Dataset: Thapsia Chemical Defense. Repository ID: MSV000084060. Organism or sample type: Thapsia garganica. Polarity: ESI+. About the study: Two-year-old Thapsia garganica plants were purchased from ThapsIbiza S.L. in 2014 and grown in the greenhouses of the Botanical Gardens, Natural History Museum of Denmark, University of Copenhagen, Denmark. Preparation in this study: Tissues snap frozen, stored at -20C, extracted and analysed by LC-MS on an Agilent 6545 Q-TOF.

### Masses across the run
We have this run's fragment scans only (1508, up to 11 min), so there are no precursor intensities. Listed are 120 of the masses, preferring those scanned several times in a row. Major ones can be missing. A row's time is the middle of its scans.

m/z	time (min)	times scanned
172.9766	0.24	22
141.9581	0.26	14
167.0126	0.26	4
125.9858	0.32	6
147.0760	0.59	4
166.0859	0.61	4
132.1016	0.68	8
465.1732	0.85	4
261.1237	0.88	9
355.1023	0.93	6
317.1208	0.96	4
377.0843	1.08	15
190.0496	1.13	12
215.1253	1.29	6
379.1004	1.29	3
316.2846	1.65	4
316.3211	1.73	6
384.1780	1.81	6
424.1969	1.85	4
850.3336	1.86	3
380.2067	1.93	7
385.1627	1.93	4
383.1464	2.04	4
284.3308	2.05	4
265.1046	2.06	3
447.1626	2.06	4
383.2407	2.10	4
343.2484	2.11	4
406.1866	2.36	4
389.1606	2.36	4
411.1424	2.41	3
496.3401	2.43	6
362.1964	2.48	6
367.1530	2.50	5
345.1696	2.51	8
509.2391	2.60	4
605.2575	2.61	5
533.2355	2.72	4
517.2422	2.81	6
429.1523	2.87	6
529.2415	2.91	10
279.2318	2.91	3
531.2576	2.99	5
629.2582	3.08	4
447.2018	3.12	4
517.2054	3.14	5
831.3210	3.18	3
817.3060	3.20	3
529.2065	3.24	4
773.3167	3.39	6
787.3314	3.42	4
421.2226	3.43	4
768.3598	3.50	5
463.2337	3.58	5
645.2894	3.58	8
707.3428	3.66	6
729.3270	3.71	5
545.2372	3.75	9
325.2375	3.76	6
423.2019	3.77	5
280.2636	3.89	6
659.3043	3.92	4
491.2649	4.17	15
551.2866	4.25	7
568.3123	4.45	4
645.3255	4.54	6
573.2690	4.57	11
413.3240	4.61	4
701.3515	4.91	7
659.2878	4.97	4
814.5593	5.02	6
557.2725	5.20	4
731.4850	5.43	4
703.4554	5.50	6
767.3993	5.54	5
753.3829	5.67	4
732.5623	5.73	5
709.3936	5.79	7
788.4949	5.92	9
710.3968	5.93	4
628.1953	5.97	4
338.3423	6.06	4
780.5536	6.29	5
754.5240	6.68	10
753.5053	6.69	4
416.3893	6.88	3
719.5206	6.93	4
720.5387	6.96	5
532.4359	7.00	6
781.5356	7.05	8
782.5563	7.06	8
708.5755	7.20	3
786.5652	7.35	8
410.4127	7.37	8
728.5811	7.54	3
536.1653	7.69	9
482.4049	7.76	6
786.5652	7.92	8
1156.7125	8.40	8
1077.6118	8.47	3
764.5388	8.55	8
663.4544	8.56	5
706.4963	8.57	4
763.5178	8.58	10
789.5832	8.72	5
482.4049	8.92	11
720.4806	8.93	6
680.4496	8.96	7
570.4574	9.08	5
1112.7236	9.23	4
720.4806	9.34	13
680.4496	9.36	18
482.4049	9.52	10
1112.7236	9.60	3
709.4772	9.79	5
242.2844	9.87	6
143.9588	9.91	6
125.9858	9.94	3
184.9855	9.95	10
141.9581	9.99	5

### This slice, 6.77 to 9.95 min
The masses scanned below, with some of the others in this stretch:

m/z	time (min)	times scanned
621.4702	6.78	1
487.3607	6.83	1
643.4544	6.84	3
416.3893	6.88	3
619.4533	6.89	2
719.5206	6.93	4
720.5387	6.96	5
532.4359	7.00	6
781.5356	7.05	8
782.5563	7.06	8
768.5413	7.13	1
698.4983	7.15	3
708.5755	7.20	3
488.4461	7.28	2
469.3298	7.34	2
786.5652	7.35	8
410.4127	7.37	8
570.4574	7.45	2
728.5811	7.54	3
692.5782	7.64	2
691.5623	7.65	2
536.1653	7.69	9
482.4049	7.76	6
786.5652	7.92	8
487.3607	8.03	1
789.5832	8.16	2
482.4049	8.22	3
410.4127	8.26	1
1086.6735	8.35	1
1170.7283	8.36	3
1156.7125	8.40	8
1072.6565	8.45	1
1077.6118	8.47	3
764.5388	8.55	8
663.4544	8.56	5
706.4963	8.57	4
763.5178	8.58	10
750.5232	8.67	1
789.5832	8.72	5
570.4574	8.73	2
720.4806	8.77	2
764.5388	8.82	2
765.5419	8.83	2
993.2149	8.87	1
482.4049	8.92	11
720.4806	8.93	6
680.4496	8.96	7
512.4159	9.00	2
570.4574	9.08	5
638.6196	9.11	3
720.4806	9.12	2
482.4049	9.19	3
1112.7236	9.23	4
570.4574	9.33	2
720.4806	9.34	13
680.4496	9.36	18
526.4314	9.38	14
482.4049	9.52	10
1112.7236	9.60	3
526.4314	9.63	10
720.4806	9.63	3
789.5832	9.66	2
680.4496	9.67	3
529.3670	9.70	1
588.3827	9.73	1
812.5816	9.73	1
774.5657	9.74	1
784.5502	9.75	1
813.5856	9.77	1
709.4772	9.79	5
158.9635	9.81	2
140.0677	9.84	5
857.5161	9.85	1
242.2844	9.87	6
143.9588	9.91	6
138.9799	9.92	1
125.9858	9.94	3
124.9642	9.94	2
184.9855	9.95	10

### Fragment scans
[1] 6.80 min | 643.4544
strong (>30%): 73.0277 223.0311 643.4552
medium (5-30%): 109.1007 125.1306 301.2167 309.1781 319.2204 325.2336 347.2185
Small ions: 109.1007 C8H13+, 73.0277 C3H5O2+.

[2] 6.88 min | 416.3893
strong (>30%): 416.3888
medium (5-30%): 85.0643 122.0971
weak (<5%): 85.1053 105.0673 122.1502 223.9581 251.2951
Likely formula C28H49NO ([M+H]+, ion C28H50NO+). Likely class: Fatty Acyls.
Assigned peaks:
- 85.0643: C5H9O+
- 122.0971: C8H12N+
- 416.3888: C28H50NO+ (precursor)
Ranked candidates for C28H49NO [M+H]+:
- CCCCCCCCCCCCCCCCCCCC(=O)NCCc1ccccc1 (in silico): 0.20
- something else: 0.80

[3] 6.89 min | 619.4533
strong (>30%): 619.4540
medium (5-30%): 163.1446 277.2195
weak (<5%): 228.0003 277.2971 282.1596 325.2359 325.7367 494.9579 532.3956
Best ion formula, uncertain: C35H64NaO7+.

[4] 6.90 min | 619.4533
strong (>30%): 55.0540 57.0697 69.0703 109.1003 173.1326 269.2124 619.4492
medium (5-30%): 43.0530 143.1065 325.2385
Best ion formula, uncertain: C35H64NaO7+. A better scan would help confirm this.
Assigned peaks:
- 55.0540: C4H7+
- 57.0697: C4H9+
- 69.0703: C5H9+
- 109.1003: C8H13+
- 143.1065: C8H15O2+
- 173.1326: C13H17+
- 325.2385: C19H33O4+
- 619.4492: C35H64NaO7+ (precursor)

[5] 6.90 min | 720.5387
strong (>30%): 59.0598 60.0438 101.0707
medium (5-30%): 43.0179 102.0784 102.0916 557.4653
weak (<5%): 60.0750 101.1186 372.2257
Small ions: 102.0916 C5H12NO+, 101.0707 C4H9N2O+, 60.0438 C2H6NO+, 59.0598 C2H7N2+, 43.0179 C2H3O+.

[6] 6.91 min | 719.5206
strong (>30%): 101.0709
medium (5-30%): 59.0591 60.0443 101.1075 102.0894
Small ions: 101.1075 C5H13N2+, 101.0709 C4H9N2O+, 60.0443 C2H6NO+.

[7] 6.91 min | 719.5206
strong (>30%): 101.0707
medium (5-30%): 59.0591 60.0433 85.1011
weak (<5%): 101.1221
Small ions: 101.0707 C4H9N2O+, 85.1011 C6H13+, 60.0433 C2H6NO+.

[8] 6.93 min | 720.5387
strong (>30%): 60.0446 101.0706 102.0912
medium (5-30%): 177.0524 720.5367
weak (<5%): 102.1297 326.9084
Small ions: 101.0706 C4H9N2O+, 60.0446 C2H6NO+.

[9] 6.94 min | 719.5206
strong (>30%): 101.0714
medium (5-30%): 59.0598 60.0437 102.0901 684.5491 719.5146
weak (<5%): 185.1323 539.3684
Small ions: 101.0714 C4H9N2O+, 60.0437 C2H6NO+, 59.0598 C2H7N2+.

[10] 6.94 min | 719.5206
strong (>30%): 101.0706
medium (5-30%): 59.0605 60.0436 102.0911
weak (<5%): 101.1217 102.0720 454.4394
Small ions: 101.0706 C4H9N2O+, 60.0436 C2H6NO+, 59.0605 C2H7N2+. Tentative formulas, best first: C41H71N2O8+, score 0.16.

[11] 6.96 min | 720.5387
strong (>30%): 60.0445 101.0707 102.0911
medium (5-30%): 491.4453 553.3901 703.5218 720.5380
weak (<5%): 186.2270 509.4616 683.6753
Small ions: 101.0707 C4H9N2O+, 60.0445 C2H6NO+.

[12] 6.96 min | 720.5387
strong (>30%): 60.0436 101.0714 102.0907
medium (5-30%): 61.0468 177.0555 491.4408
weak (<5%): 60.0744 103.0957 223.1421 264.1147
Small ions: 101.0714 C4H9N2O+, 60.0436 C2H6NO+.

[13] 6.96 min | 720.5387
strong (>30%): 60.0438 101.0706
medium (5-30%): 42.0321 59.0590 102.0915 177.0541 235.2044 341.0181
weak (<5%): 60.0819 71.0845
Small ions: 102.0915 C5H12NO+, 101.0706 C4H9N2O+, 60.0438 C2H6NO+.

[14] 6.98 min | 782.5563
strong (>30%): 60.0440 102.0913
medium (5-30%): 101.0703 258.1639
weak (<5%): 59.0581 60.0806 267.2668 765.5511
Small ions: 101.0703 C4H9N2O+, 60.0440 C2H6NO+.

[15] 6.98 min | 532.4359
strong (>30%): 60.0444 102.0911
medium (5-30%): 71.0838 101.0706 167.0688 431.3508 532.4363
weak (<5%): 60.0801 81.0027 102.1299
Tentative formulas, best first: C33H58NO4+, score 0.84. Under C33H58NO4+: assigned ions: 431.3508 C28H47O3+, 167.0688 C9H11O3+, 102.0911 C5H12NO+, 60.0801 C3H10N+, 60.0444 C2H6NO+.

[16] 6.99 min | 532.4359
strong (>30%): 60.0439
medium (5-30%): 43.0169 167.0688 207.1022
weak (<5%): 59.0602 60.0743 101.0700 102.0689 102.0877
Tentative formulas, best first: C33H58NO4+, score 0.78. Under C33H58NO4+: fragment formulas: 207.1022 C12H15O3+, 167.0688 C9H11O3+, 60.0439 C2H6NO+, 43.0169 C2H3O+.

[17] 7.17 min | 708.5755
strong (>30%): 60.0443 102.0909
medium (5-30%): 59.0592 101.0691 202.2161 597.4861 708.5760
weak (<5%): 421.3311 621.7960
Small ions: 60.0443 C2H6NO+, 59.0592 C2H7N2+.

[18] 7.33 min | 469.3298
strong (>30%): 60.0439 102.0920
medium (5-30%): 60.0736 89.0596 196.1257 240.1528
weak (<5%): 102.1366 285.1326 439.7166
Small ions: 102.0920 C5H12NO+, 89.0596 C4H9O2+, 60.0439 C2H6NO+.

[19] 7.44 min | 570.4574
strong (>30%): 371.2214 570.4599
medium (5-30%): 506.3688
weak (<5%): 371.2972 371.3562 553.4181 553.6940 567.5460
Composition C29H64NO9+; not identified further. A better scan would help confirm this.

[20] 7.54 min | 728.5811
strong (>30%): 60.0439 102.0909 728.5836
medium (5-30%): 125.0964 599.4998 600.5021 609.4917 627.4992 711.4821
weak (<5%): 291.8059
Small ions: 125.0964 C8H13O+, 60.0439 C2H6NO+.

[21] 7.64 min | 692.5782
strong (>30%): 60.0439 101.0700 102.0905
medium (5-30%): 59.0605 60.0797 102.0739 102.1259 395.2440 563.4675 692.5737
Small ions: 101.0700 C4H9N2O+, 60.0797 C3H10N+, 60.0439 C2H6NO+, 59.0605 C2H7N2+.

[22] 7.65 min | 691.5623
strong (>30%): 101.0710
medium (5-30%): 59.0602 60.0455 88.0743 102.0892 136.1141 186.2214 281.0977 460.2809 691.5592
Small ions: 101.0710 C4H9N2O+, 88.0743 C4H10NO+, 59.0602 C2H7N2+.

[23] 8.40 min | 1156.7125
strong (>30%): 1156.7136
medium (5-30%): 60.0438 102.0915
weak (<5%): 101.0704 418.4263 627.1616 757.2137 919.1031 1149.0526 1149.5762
Small ions: 102.0915 C5H12NO+, 101.0704 C4H9N2O+, 60.0438 C2H6NO+.

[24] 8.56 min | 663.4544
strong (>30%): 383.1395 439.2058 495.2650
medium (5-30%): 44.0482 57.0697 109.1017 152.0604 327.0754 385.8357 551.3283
Small ions: 109.1017 C8H13+, 57.0697 C4H9+.

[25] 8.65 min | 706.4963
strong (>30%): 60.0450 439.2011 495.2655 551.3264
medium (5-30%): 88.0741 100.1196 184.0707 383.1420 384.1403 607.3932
Small ions: 60.0450 C2H6NO+.

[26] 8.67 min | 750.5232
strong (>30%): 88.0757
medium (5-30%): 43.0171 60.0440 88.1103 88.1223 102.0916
Small ions: 102.0916 C5H12NO+, 88.0757 C4H10NO+, 60.0440 C2H6NO+, 43.0171 C2H3O+.

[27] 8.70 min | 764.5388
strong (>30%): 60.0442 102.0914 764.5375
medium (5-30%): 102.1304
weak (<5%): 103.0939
Small ions: 102.0914 C5H12NO+, 60.0442 C2H6NO+.

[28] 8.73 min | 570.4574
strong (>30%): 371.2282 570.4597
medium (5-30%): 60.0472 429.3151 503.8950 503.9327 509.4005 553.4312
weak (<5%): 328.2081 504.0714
Composition C29H64NO9+; not identified further. A better scan would help confirm this.

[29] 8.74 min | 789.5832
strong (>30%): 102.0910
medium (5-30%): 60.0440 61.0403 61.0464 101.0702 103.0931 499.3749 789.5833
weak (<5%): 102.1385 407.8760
Small ions: 101.0702 C4H9N2O+, 60.0440 C2H6NO+.

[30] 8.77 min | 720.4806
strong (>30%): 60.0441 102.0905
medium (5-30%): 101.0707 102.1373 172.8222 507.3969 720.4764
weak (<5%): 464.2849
Small ions: 101.0707 C4H9N2O+, 60.0441 C2H6NO+.

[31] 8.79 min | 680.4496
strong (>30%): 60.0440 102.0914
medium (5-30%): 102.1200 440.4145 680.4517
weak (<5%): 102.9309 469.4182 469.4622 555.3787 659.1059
Small ions: 60.0440 C2H6NO+. Tentative formulas, best first: C34H67NO10P+, score 0.26.

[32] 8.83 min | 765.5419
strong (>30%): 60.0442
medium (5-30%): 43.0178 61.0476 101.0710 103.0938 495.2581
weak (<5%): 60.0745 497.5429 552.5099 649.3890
Small ions: 101.0710 C4H9N2O+, 60.0442 C2H6NO+, 43.0178 C2H3O+.

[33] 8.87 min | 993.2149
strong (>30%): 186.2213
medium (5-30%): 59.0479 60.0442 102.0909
Small ions: 60.0442 C2H6NO+, 59.0479 C3H7O+.

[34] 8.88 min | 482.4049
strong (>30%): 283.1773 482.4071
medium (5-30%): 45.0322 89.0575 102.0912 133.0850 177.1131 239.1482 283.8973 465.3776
Composition C25H56NO7+; not identified further. A better scan would help confirm this.

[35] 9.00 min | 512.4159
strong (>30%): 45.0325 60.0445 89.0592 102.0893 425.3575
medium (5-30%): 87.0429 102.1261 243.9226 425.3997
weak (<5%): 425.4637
Composition C26H58NO8+; not identified further. Likely class: Organooxygen compounds. A better scan would help confirm this.
Assigned peaks:
- 45.0325: C2H5O+
- 87.0429: C4H7O2+
- 89.0592: C4H9O2+

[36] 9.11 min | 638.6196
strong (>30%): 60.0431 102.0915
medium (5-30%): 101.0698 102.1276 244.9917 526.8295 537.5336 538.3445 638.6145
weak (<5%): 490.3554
Best ion formula, uncertain: C39H80N3O3+.
Assigned peaks:
- 60.0431: C2H6NO+
- 101.0698: C4H9N2O+
- 102.0915: C5H12NO+
- 102.1276: C6H16N+
- 537.5336: C34H69N2O2+
- 638.6145: C39H80N3O3+ (precursor)

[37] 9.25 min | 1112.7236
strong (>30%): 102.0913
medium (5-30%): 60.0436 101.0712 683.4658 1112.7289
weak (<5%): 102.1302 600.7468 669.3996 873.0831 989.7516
Small ions: 101.0712 C4H9N2O+, 60.0436 C2H6NO+.

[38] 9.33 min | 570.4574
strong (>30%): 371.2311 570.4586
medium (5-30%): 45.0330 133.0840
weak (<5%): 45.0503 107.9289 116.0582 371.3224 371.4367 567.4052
Composition C29H64NO9+; not identified further. A better scan would help confirm this.

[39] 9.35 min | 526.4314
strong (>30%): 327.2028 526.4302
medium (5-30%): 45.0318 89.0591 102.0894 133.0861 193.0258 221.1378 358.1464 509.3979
Composition C27H60NO8+; not identified further. A better scan would help confirm this.

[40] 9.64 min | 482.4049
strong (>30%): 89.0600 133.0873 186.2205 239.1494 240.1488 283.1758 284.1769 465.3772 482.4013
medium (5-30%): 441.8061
Composition C25H56NO7+; not identified further. A better scan would help confirm this.
Assigned peaks:
- 186.2205: C12H28N+
- 239.1494: C10H23O6+
- 283.1758: C12H27O7+
- 465.3772: C25H53O7+ (NH3 lost)
- 482.4013: C25H56NO7+ (precursor)

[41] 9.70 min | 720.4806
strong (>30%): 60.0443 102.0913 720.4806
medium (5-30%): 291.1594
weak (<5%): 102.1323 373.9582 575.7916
Small ions: 60.0443 C2H6NO+. Tentative formulas, best first: C37H71NO10P+, score 0.28.

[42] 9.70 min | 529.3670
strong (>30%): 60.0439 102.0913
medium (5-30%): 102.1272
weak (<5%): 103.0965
Small ions: 102.1272 C6H16N+, 60.0439 C2H6NO+.

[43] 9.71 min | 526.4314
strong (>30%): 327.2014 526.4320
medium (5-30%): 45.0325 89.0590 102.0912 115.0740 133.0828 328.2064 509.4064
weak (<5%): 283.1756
Likely formula C27H56O8 ([M+NH4]+, ion C27H60NO8+). A better scan would help confirm this.
Assigned peaks:
- 45.0325: C2H5O+
- 115.0740: C6H11O2+
- 283.1756: C12H27O7+
- 327.2014: C14H31O8+
- 509.4064: C27H57O8+ (NH3 lost)
- 526.4320: C27H60NO8+ (precursor)
Ranked candidates for C27H56O8 [M+NH4]+:
- CCCCCCCCCCCCCOCCOCCOCCOCCOCCOCCOCCO: 0.10
- CCCCCCCCCCCC(C)OCCOCCOCCOCCOCCOCCOCCO (in silico): 0.09
- CC(C)CCCCCCCCCCOCCOCCOCCOCCOCCOCCOCCO: 0.04
- CCCCC(CCCC)(CCCC)OCCOCCOCCOCCOCCOCCOCCO: 0.04
- something else: 0.73

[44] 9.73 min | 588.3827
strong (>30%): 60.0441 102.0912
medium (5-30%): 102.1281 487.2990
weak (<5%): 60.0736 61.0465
Small ions: 102.1281 C6H16N+, 60.0441 C2H6NO+. Tentative formulas, best first: C41H50NO2+, score 0.09.

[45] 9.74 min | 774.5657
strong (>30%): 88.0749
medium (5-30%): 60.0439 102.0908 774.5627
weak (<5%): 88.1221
Likely the lipid PS 36:0 (C42H82NO10P, [M+H-H2O]+). A better scan would help confirm this.
Assigned peaks:
- 60.0439: C2H6NO+
- 88.0749: C4H10NO+
- 102.0908: C5H12NO+
- 774.5627: C42H81NO9P+ (precursor)

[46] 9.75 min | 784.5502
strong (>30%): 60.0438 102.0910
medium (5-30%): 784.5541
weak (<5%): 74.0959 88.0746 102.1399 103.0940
Best ion formula, uncertain: C43H79NO9P+.
Assigned peaks:
- 60.0438: C2H6NO+
- 88.0746: C4H10NO+
- 102.0910: C5H12NO+
- 784.5541: C43H79NO9P+ (precursor)

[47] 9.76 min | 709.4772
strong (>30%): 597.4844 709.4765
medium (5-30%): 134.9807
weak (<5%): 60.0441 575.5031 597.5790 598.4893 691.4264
Composition C38H71NaO8P+; not identified further.

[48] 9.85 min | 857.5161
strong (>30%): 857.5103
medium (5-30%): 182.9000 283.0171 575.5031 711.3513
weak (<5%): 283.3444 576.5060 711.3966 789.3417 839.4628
Likely formula C43H79O13P ([M+Na]+, ion C43H79NaO13P+).

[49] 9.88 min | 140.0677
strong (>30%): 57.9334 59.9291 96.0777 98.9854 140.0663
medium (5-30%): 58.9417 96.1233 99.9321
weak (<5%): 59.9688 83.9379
Best ion formula, uncertain: C5H11NNaO2+. A better scan would help confirm this. Much of the strong signal is not assigned to this ion.

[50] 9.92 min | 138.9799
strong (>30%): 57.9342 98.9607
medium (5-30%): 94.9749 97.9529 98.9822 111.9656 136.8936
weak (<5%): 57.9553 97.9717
Likely inorganic or metal-containing ion. A better scan would help confirm this.

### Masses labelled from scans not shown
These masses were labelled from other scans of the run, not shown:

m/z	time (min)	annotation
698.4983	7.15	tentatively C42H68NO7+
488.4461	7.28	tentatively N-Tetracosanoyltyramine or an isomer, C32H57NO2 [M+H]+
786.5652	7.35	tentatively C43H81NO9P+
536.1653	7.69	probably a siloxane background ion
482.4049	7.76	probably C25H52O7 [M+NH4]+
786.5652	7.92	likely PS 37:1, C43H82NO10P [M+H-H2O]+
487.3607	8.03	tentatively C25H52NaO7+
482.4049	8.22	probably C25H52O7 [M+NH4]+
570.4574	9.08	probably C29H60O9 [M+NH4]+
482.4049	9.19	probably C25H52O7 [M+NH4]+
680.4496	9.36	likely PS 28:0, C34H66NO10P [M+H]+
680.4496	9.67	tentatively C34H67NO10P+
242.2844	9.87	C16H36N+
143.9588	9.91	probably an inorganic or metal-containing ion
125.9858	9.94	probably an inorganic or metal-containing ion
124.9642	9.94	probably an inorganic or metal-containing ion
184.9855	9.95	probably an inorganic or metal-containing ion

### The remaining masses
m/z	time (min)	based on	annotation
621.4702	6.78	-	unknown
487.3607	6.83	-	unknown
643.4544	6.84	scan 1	unknown
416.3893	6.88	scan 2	probably C28H49NO [M+H]+
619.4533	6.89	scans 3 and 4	tentatively C35H64NaO7+
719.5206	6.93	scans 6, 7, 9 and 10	unknown
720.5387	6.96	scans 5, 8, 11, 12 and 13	unknown
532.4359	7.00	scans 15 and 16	unknown
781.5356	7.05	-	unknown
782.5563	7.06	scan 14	unknown
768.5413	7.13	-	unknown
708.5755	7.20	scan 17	unknown
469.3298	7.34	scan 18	unknown
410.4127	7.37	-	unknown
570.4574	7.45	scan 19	probably C29H64NO9+
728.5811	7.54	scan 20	unknown
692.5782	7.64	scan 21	unknown
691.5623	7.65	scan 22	unknown
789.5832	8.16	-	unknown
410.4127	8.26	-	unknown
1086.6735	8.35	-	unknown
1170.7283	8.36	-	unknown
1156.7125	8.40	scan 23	unknown
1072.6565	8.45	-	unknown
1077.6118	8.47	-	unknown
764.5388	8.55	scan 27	unknown
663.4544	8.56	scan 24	unknown
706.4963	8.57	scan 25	unknown
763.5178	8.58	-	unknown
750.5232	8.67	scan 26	unknown
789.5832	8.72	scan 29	unknown
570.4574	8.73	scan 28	probably C29H64NO9+
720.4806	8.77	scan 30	unknown
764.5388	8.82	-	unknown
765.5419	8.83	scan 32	unknown
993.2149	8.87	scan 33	unknown
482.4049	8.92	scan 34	probably C25H56NO7+
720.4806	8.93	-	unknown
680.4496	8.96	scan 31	unknown
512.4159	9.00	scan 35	probably C26H58NO8+
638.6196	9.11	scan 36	tentatively C39H80N3O3+
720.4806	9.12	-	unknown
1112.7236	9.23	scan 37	unknown
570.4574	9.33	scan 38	probably C29H64NO9+
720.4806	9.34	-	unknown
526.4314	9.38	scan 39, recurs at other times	probably C27H60NO8+ (perhaps background, or a peak's tail)
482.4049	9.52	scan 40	probably C25H56NO7+
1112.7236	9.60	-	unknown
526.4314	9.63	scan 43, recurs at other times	probably C27H56O8 [M+NH4]+ (perhaps background, or a peak's tail)
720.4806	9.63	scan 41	unknown
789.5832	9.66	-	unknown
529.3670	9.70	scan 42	unknown
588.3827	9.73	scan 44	unknown
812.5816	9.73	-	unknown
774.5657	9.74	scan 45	likely PS 36:0, C42H82NO10P [M+H-H2O]+
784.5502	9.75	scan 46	tentatively C43H79NO9P+
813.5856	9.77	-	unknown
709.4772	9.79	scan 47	probably C38H71NaO8P+
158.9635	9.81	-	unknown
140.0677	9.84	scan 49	tentatively C5H11NNaO2+ (the spectrum may be mixed)
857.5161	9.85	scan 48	probably C43H79O13P [M+Na]+
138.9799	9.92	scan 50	probably an inorganic or metal-containing ion